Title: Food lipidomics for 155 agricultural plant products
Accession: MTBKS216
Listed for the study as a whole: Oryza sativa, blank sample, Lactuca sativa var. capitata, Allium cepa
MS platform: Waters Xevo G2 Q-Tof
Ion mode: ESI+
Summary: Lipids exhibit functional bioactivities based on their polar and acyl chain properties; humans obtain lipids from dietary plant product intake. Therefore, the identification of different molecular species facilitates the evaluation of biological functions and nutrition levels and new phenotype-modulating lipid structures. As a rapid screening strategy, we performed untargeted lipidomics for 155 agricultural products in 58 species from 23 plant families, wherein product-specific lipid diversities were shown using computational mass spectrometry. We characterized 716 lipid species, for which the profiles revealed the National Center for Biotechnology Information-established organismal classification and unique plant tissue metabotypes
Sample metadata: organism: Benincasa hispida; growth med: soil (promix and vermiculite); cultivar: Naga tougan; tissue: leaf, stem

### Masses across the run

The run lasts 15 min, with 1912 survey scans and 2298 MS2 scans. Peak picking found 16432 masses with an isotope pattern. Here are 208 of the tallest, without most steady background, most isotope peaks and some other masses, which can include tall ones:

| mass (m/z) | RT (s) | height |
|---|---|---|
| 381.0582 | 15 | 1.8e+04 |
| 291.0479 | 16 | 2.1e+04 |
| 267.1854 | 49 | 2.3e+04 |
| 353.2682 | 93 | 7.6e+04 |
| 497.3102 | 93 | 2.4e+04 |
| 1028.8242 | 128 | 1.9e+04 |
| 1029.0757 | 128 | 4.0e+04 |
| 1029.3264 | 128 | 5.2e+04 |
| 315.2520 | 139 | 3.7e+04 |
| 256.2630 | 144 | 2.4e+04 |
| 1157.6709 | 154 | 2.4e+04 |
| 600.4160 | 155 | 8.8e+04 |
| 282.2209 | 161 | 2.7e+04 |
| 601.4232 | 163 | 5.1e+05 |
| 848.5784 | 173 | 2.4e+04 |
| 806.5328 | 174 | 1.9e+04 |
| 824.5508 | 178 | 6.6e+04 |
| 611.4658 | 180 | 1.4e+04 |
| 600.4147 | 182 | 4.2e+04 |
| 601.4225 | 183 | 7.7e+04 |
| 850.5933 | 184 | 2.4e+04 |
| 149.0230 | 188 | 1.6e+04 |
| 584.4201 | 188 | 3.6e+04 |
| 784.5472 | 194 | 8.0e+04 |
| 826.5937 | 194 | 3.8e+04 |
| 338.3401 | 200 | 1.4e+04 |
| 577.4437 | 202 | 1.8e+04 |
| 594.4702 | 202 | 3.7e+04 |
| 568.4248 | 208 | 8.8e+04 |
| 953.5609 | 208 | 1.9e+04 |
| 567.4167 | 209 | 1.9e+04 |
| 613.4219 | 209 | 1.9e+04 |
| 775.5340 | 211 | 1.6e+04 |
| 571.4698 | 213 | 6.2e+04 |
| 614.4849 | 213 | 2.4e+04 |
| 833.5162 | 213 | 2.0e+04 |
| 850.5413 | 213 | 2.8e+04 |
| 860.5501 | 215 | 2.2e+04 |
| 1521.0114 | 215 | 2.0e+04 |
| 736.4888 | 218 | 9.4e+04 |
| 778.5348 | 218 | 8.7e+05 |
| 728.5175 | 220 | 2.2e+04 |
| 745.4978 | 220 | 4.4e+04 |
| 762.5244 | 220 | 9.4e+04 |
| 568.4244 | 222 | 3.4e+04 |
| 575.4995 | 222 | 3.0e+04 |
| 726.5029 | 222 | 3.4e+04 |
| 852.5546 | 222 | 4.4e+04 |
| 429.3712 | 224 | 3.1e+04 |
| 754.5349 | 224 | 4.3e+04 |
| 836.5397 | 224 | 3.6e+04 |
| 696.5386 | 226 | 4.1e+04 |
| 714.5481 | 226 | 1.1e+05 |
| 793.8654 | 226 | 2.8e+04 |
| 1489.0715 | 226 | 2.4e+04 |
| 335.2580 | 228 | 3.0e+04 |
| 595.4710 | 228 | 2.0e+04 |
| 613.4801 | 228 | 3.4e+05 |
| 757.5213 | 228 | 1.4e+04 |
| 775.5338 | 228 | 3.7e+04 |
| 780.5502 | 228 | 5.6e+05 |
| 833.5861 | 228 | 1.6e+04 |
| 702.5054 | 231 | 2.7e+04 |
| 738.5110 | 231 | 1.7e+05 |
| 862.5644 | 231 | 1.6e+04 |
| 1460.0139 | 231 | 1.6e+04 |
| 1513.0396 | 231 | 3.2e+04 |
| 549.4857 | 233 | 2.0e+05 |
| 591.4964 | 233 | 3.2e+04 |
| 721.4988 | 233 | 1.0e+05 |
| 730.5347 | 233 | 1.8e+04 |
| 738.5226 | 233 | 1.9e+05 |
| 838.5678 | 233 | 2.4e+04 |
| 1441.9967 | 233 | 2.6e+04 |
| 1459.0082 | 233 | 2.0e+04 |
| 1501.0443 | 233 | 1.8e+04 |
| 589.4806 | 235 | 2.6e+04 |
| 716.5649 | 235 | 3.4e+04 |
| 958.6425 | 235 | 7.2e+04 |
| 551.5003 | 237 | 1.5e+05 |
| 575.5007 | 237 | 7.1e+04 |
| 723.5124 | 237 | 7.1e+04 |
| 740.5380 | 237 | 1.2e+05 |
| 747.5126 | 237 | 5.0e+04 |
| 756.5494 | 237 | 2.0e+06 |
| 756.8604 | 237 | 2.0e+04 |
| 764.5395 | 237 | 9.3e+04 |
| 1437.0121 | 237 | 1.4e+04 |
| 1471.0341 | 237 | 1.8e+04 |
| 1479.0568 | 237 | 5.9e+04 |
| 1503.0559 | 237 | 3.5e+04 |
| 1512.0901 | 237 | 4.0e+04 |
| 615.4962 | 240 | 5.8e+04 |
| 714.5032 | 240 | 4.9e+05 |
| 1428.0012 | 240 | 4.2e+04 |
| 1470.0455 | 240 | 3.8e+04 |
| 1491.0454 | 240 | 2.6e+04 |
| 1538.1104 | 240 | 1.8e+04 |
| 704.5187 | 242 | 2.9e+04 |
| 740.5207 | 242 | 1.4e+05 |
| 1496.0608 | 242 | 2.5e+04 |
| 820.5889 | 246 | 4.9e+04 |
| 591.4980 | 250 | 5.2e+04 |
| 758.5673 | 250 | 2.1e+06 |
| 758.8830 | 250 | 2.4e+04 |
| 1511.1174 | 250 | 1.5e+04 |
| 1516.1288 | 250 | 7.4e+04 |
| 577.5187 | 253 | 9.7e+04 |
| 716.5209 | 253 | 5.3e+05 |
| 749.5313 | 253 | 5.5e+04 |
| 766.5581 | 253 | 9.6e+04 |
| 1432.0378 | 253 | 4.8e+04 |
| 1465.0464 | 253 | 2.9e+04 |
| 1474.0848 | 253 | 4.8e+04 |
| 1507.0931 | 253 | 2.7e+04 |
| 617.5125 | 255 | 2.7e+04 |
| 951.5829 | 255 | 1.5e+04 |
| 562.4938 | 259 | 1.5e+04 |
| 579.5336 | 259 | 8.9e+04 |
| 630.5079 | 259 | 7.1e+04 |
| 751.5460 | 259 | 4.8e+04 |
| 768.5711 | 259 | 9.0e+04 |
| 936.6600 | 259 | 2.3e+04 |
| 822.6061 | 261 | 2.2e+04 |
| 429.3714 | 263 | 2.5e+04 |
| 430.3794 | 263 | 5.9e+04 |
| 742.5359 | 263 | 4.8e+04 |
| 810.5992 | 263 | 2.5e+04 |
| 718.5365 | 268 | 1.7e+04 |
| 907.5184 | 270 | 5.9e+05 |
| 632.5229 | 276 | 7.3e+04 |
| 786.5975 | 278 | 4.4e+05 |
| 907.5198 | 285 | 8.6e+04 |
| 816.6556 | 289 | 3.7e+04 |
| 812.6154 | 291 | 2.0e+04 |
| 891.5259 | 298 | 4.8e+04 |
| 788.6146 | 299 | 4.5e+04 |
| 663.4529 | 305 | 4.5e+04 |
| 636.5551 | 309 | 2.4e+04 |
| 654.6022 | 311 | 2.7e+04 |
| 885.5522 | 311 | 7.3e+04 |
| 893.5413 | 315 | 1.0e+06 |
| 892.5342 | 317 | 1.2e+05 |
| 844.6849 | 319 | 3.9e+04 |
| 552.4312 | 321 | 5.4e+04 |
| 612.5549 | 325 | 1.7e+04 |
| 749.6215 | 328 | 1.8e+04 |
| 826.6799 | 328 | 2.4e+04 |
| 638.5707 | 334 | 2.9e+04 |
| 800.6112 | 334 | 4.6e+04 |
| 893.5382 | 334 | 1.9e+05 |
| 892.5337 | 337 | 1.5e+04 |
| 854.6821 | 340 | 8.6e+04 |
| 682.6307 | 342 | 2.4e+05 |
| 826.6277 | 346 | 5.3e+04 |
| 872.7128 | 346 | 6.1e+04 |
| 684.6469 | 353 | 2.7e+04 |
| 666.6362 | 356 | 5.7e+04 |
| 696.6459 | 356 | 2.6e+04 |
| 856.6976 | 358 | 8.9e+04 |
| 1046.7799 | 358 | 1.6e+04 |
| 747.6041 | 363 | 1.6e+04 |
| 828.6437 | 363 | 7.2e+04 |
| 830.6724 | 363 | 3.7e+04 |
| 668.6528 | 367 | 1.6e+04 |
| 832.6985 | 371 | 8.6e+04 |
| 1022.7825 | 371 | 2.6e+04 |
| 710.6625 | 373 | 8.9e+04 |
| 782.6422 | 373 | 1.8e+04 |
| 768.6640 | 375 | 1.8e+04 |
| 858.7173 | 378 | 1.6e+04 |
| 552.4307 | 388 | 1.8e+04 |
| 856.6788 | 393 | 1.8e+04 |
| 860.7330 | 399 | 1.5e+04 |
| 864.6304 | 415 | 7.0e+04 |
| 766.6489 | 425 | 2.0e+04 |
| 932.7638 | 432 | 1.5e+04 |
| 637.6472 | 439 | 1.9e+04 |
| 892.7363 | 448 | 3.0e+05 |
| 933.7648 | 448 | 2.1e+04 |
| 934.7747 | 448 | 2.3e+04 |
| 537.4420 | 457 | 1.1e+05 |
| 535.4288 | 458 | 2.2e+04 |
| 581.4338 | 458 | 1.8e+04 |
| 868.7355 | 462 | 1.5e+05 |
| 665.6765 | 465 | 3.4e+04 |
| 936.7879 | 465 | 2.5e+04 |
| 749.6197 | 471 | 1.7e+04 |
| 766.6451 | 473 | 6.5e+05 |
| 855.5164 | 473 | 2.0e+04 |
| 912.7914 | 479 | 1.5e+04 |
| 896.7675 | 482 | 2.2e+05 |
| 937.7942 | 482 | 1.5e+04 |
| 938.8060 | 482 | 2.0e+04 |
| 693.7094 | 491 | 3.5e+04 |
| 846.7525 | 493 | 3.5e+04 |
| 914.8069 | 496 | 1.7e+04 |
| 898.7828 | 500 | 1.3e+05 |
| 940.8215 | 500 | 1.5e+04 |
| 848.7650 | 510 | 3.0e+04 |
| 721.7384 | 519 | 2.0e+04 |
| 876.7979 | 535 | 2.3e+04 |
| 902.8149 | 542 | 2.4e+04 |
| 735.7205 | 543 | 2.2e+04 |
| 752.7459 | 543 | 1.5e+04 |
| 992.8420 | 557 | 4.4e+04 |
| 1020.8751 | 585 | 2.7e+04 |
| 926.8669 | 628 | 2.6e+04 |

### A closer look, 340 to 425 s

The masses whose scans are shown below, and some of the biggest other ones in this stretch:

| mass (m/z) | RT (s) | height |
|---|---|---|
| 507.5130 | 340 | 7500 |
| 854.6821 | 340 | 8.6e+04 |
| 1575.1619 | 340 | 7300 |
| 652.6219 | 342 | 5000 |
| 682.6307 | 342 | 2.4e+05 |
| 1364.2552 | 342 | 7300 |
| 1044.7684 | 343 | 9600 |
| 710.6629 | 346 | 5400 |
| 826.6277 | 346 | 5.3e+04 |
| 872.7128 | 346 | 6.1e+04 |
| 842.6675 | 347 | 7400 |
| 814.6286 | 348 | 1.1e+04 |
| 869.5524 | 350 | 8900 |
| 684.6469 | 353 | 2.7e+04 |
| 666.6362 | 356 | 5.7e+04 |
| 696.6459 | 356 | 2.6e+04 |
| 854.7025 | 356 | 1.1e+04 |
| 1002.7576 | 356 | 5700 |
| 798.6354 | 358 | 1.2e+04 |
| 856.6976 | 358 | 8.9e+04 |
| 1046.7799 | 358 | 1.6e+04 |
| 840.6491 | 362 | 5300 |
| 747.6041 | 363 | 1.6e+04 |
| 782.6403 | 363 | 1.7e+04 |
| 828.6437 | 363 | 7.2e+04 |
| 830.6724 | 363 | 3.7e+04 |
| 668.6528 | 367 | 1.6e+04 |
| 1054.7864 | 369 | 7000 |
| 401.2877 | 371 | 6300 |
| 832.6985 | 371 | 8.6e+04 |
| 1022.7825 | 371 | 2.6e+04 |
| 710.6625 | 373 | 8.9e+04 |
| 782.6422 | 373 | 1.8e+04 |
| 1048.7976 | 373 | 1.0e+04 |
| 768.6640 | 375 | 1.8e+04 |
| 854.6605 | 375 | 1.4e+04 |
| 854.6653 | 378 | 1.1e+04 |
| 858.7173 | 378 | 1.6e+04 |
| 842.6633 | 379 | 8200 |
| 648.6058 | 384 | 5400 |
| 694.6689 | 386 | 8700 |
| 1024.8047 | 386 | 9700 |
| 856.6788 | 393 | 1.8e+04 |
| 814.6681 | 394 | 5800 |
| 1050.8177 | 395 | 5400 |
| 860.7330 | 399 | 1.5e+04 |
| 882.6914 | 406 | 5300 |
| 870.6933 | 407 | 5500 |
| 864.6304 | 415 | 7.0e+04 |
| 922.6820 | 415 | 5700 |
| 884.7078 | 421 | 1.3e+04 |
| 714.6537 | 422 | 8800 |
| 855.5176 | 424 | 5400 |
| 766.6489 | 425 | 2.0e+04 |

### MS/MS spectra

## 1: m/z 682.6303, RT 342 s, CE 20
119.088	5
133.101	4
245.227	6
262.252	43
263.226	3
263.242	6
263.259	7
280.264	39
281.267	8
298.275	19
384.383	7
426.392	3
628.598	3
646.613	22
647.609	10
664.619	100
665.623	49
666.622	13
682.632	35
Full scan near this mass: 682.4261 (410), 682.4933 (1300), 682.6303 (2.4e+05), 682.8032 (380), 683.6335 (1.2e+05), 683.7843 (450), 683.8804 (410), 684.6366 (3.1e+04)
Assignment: Composition C42H84NO5+; not identified further.

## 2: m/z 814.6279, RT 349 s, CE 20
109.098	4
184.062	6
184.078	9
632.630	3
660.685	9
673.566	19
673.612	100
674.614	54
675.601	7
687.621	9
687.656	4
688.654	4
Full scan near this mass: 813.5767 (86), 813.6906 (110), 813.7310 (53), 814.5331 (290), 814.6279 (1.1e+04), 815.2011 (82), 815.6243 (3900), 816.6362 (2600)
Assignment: Tentative composition C46H89NO8P+. Likely class: Glycerophospholipids.
Annotated peaks:
673.566 = C43H78O3P+
673.612 = C44H81O4+

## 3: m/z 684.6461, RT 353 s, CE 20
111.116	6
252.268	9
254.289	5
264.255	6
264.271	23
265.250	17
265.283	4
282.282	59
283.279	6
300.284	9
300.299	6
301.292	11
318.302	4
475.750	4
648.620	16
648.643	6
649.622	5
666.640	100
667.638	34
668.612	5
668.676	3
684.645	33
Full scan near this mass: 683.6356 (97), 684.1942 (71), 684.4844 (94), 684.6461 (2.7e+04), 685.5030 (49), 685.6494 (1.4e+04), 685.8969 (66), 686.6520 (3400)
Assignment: Composition C42H86NO5+; not identified further. A better scan would help confirm this.

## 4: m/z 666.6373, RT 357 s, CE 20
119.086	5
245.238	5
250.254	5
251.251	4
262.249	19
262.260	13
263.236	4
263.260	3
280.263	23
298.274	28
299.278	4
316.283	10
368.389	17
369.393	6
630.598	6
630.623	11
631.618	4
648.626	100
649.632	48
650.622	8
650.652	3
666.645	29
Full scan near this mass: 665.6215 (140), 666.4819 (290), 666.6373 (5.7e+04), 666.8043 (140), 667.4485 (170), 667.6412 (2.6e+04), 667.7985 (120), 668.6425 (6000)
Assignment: Tentatively the lipid Cer 42:1;O3 (C42H83NO4, [M+H]+).
Annotated peaks:
119.086 = C9H11+
263.236 = C18H31O+
280.263 = C18H34NO+
298.274 = C18H36NO2+
368.389 = C24H50NO+
648.626 = C42H82NO3+ (loss of H2O)
666.645 = C42H84NO4+ precursor

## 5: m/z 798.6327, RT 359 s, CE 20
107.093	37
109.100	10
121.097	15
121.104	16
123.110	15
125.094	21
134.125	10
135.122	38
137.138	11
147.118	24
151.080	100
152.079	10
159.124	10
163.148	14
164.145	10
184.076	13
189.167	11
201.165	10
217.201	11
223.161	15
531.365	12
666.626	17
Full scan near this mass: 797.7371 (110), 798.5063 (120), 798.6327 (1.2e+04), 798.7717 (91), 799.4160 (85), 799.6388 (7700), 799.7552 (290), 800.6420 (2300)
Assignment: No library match. No formula scored well. By mass alone: 163.148 C12H19+, 159.124 C6H15N4O+.

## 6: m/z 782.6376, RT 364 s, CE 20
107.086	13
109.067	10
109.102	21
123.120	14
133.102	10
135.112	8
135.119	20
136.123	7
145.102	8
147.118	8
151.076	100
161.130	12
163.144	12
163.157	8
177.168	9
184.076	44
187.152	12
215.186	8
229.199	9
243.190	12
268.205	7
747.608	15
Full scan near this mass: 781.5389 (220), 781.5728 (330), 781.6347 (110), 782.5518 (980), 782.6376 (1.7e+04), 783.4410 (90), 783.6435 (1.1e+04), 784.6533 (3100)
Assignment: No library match. No formula scored well. By mass alone: 163.144 C7H19N2O2+, 145.102 C11H13+, 107.086 C8H11+.

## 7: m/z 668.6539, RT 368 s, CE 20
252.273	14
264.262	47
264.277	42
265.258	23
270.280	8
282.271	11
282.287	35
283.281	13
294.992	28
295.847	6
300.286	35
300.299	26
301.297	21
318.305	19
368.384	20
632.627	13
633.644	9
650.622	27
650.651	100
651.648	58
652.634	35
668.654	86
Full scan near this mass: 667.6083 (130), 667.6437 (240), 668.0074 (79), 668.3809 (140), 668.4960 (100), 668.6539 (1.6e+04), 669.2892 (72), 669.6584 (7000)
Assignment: Composition C42H86NO4+; not identified further. A better scan would help confirm this.

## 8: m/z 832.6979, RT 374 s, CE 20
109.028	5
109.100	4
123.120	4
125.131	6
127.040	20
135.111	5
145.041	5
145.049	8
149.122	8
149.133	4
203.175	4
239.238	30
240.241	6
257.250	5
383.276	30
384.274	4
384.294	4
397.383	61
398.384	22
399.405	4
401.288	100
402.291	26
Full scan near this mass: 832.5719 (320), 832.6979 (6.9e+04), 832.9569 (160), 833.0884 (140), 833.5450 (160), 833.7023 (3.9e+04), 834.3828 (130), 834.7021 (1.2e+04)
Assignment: C51H94NO7+; most likely C51H90O7 as [M+NH4]+. No structure assigned.
Annotated peaks:
109.028 = C6H5O2+
127.040 = C6H7O3+
145.049 = C6H9O4+
239.238 = C16H31O+
384.274 = C21H38NO5+
397.383 = C29H49+
401.288 = C22H41O6+
Candidates for C51H90O7 [M+NH4]+, with the chance of each:
6% CCC(CCC(C)C1CCC2C3CC=C4CC(OC5OC(COC(=O)CCCCCCCCCCCCC(C)C)C(O)C(O)C5O)CCC4(C)C3CCC12C)C(C)C
5% CCCCCCCCCCCCCCCC(=O)OC1C(OC2CCC3(C)C(=CCC4C3CCC3(C)C(C(C)CCC(CC)C(C)C)CCC43)C2)OC(CO)C(O)C1O
4% CCCCCCCCCCCCCCCC(=O)OC1C(CO)OC(OC2CCC3(C)C(=CCC4C3CCC3(C)C(C(C)CCC(CC)C(C)C)CCC43)C2)C(O)C1O
3% CCCCCCCCCCCCCCCC(=O)OCC1OC(OC2C=C3CCC4C(CCC5(C)C(C(C)CCC(CC)C(C)C)CCC45)C3(C)CC2)C(O)C(O)C1O (in silico)
82% other

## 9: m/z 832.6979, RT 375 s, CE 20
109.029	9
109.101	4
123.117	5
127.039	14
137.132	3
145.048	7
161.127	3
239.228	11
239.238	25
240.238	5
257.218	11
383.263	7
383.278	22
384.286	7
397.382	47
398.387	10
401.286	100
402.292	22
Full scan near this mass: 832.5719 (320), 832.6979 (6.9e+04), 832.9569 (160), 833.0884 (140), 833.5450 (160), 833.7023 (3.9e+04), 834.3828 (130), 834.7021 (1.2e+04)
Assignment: C51H94NO7+; most likely C51H90O7 as [M+NH4]+. No structure assigned.
Annotated peaks:
109.029 = C6H5O2+
123.117 = C9H15+
127.039 = C6H7O3+
239.238 = C16H31O+
383.278 = C22H39O5+
397.382 = C29H49+
401.286 = C29H37O+
Candidates for C51H90O7 [M+NH4]+, with the chance of each:
6% CCC(CCC(C)C1CCC2C3CC=C4CC(OC5OC(COC(=O)CCCCCCCCCCCCC(C)C)C(O)C(O)C5O)CCC4(C)C3CCC12C)C(C)C
5% CCCCCCCCCCCCCCCC(=O)OC1C(OC2CCC3(C)C(=CCC4C3CCC3(C)C(C(C)CCC(CC)C(C)C)CCC43)C2)OC(CO)C(O)C1O
4% CCCCCCCCCCCCCCCC(=O)OC1C(CO)OC(OC2CCC3(C)C(=CCC4C3CCC3(C)C(C(C)CCC(CC)C(C)C)CCC43)C2)C(O)C1O
3% CCCCCCCCCCCCCCCC(=O)OCC1OC(OC2C=C3CCC4C(CCC5(C)C(C(C)CCC(CC)C(C)C)CCC45)C3(C)CC2)C(O)C(O)C1O (in silico)
82% other

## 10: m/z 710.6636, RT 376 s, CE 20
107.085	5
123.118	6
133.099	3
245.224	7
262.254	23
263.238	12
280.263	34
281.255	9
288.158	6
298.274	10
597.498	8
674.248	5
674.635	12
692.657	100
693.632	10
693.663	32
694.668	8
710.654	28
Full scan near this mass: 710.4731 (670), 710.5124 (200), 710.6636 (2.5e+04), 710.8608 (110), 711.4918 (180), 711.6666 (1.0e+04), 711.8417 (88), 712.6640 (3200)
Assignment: Composition C44H88NO5+; not identified further. Likely class: Sphingolipids.
Annotated peaks:
107.085 = C8H11+
123.118 = C9H15+
262.254 = C18H32N+
263.238 = C18H31O+
280.263 = C18H34NO+
298.274 = C18H36NO2+
692.657 = C44H86NO4+ (loss of H2O)

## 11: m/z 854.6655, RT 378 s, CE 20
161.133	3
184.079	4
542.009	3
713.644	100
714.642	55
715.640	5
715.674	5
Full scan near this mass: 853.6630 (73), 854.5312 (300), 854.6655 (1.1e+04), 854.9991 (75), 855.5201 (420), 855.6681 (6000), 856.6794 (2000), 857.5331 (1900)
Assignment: [M+H]+ of PE 44:3, C49H92NO8P (rule-based lipid annotation).
Annotated peaks:
713.644 = C47H85O4+
714.642 = C46H84NO4+

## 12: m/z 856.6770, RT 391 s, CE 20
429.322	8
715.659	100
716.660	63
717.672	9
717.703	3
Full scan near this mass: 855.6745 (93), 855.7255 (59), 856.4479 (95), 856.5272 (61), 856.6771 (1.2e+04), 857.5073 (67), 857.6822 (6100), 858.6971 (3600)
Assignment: Lipid: PE 44:2 (C49H94NO8P, [M+H]+).
Annotated peaks:
715.659 = C47H87O4+
717.672 = C47H89O4+

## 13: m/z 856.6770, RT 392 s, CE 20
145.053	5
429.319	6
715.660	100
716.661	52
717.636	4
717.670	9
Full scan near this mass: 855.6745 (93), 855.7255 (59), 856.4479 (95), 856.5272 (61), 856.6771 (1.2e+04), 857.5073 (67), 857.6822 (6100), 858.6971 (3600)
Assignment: Lipid: PE 44:2 (C49H94NO8P, [M+H]+).
Annotated peaks:
715.660 = C47H87O4+

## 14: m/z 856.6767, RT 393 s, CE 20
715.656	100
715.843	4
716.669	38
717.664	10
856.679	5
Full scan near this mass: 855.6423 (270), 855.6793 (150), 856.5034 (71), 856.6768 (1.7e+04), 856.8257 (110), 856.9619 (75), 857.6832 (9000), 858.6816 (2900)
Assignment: phosphatidylethanolamine; PE 44:2; C49H94NO8P; [M+H]+.
Annotated peaks:
715.656 = C47H87O4+
716.669 = C43H91NO4P+
856.679 = C49H95NO8P+ precursor

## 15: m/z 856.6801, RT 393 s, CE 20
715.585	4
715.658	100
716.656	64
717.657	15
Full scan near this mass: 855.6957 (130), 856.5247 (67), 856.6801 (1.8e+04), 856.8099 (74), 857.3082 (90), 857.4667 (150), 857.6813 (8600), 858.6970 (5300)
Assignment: PE 44:2, C49H94NO8P, [M+H]+; phosphatidylethanolamine by its class-specific fragments.
Annotated peaks:
715.658 = C47H87O4+
716.656 = C46H86NO4+

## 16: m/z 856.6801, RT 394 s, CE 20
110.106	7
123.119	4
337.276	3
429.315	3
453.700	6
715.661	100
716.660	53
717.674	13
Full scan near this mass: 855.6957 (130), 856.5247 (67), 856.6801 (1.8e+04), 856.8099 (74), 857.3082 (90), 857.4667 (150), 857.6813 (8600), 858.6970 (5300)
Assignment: phosphatidylethanolamine; PE 44:2; C49H94NO8P; [M+H]+.
Annotated peaks:
715.661 = C47H87O4+
717.674 = C47H89O4+

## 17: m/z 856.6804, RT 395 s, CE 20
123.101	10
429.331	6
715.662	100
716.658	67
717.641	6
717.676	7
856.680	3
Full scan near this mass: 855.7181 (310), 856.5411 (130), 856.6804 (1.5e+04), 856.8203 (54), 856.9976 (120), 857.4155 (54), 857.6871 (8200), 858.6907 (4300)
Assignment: phosphatidylethanolamine; PE 44:2; C49H94NO8P; [M+H]+.
Annotated peaks:
715.662 = C47H87O4+
716.658 = C46H86NO4+
717.641 = C46H85O5+
717.676 = C47H89O4+
856.680 = C49H95NO8P+ precursor

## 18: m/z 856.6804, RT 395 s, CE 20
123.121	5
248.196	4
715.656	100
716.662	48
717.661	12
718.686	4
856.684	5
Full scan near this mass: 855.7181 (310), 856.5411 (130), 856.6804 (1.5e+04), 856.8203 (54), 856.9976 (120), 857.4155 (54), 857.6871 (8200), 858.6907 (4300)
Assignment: PE 44:2, C49H94NO8P, [M+H]+; phosphatidylethanolamine by its class-specific fragments.

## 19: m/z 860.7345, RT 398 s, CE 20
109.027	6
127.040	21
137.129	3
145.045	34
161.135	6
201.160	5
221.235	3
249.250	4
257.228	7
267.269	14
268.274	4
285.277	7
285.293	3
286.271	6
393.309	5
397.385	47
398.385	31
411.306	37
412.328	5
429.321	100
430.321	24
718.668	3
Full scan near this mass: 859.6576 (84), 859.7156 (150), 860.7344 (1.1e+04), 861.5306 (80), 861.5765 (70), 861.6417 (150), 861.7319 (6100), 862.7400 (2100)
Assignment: C53H98NO7+; most likely C53H94O7 as [M+NH4]+. No structure assigned.
Annotated peaks:
109.027 = C6H5O2+
267.269 = C18H35O+
397.385 = C29H49+
411.306 = C31H39+
429.321 = C24H45O6+
Candidates for C53H94O7 [M+NH4]+, with the chance of each:
24% CCCCCCCCCCCCCCCCCC(=O)OCC1OC(OC2CCC3(C)C(=CCC4C3CCC3(C)C(C(C)CCC(CC)C(C)C)CCC43)C2)C(O)C(O)C1O
4% CCCCCCCCCCCCCCCCCC(=O)OC1C(OC2CCC3(C)C(=CCC4C3CCC3(C)C(C(C)CCC(CC)C(C)C)CCC43)C2)OC(CO)C(O)C1O (in silico)
72% other

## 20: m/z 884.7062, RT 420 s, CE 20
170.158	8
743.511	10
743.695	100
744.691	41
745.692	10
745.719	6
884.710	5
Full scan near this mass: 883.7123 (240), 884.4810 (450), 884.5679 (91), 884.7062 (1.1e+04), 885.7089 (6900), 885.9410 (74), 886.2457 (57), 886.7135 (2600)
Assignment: Level 3: PE 46:2 | C51H98NO8P | [M+H]+.
Annotated peaks:
743.695 = C49H91O4+
884.710 = C51H99NO8P+ precursor

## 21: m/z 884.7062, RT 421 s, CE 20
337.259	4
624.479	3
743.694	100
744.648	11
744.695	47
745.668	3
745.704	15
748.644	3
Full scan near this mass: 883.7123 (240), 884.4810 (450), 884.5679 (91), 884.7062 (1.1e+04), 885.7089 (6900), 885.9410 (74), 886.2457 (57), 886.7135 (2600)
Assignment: Lipid: PE 46:2 (C51H98NO8P, [M+H]+).
Annotated peaks:
743.694 = C49H91O4+
744.648 = C47H86NO5+
745.704 = C49H93O4+

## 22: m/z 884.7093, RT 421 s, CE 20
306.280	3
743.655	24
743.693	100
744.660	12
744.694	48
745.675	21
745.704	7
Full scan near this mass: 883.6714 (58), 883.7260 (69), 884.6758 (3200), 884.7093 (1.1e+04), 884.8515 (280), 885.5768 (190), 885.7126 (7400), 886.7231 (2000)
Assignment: Lipid: PE 46:2 (C51H98NO8P, [M+H]+).
Annotated peaks:
743.655 = C48H87O5+
743.693 = C49H91O4+
745.704 = C49H93O4+

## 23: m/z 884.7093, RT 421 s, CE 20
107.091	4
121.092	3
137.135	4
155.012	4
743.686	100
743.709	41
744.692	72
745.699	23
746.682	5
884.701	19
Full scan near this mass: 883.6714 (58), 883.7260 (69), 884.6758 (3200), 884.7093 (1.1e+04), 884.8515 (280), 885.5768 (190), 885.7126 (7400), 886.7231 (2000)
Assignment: Fragments are those of a phosphatidylethanolamine. Mass fits PE 46:2, C51H98NO8P, as [M+H]+.
Annotated peaks:
746.682 = C44H93NO5P+
884.701 = C51H99NO8P+ precursor

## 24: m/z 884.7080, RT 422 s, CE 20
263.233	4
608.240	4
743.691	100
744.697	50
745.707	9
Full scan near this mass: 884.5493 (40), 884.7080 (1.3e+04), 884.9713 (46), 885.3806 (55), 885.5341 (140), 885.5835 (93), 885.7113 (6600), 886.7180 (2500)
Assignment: Level 3: PE 46:2 | C51H98NO8P | [M+H]+.
Annotated peaks:
743.691 = C49H91O4+
745.707 = C49H93O4+

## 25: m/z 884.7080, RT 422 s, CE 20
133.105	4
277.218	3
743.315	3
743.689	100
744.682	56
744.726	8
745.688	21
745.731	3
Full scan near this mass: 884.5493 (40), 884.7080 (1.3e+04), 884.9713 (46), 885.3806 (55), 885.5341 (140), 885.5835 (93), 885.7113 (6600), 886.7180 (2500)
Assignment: Level 3: PE 46:2 | C51H98NO8P | [M+H]+.
Annotated peaks:
743.689 = C49H91O4+
744.726 = C49H94NO3+

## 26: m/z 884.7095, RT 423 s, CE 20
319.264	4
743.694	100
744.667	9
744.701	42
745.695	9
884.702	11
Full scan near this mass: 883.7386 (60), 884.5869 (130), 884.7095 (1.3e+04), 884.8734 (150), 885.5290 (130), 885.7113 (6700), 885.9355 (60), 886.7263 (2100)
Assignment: Lipid: PE 46:2 (C51H98NO8P, [M+H]+).
Annotated peaks:
743.694 = C49H91O4+
744.667 = C44H91NO5P+
744.701 = C45H95NO4P+
884.702 = C51H99NO8P+ precursor

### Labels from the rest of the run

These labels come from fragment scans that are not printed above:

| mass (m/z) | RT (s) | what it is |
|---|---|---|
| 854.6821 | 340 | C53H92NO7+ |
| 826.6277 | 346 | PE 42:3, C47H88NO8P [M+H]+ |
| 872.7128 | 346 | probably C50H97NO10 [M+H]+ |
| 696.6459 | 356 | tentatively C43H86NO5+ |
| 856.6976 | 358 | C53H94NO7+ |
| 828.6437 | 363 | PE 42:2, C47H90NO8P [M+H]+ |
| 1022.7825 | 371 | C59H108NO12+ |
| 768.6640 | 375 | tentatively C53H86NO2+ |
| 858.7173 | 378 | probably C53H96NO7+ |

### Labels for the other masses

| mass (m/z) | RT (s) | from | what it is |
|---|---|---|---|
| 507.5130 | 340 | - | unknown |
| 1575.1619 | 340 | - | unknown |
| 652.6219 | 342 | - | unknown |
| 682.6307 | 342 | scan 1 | probably C42H84NO5+ |
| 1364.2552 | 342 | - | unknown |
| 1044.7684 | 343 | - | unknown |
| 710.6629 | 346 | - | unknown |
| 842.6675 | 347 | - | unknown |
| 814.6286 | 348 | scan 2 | tentatively C46H89NO8P+ |
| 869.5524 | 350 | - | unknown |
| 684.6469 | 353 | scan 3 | probably C42H86NO5+ |
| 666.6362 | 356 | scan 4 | tentatively Cer 42:1;O3, C42H83NO4 [M+H]+ |
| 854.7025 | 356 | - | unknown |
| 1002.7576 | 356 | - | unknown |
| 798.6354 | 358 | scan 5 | unknown |
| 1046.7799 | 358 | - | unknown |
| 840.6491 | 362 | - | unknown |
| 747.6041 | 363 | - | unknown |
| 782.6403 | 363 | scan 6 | unknown |
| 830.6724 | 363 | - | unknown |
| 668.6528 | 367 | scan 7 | probably C42H86NO4+ |
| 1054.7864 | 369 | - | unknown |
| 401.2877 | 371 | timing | probably an in-source fragment of the molecule that gives 832.6985 (C51H90O7) |
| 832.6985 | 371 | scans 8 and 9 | probably C51H90O7 [M+NH4]+ |
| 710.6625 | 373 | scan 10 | C44H88NO5+ |
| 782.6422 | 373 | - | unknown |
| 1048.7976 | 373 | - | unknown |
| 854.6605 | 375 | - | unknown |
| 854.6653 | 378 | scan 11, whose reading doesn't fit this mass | unknown |
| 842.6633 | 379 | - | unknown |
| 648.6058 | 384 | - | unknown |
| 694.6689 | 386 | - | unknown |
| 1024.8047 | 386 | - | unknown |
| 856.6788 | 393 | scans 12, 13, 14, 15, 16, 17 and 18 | PE 44:2, C49H94NO8P [M+H]+ |
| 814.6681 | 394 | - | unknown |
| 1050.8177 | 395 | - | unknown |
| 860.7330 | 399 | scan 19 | probably C53H94O7 [M+NH4]+ |
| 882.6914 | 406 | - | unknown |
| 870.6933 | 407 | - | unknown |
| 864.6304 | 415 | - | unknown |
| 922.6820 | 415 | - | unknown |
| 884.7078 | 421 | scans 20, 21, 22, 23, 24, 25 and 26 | PE 46:2, C51H98NO8P [M+H]+ |
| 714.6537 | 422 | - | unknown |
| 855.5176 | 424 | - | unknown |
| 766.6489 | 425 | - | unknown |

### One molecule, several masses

- At 371 s, 2 masses probably come from one molecule, C51H90O7: 832.6985 [M+NH4]+ and 401.2877 fragment.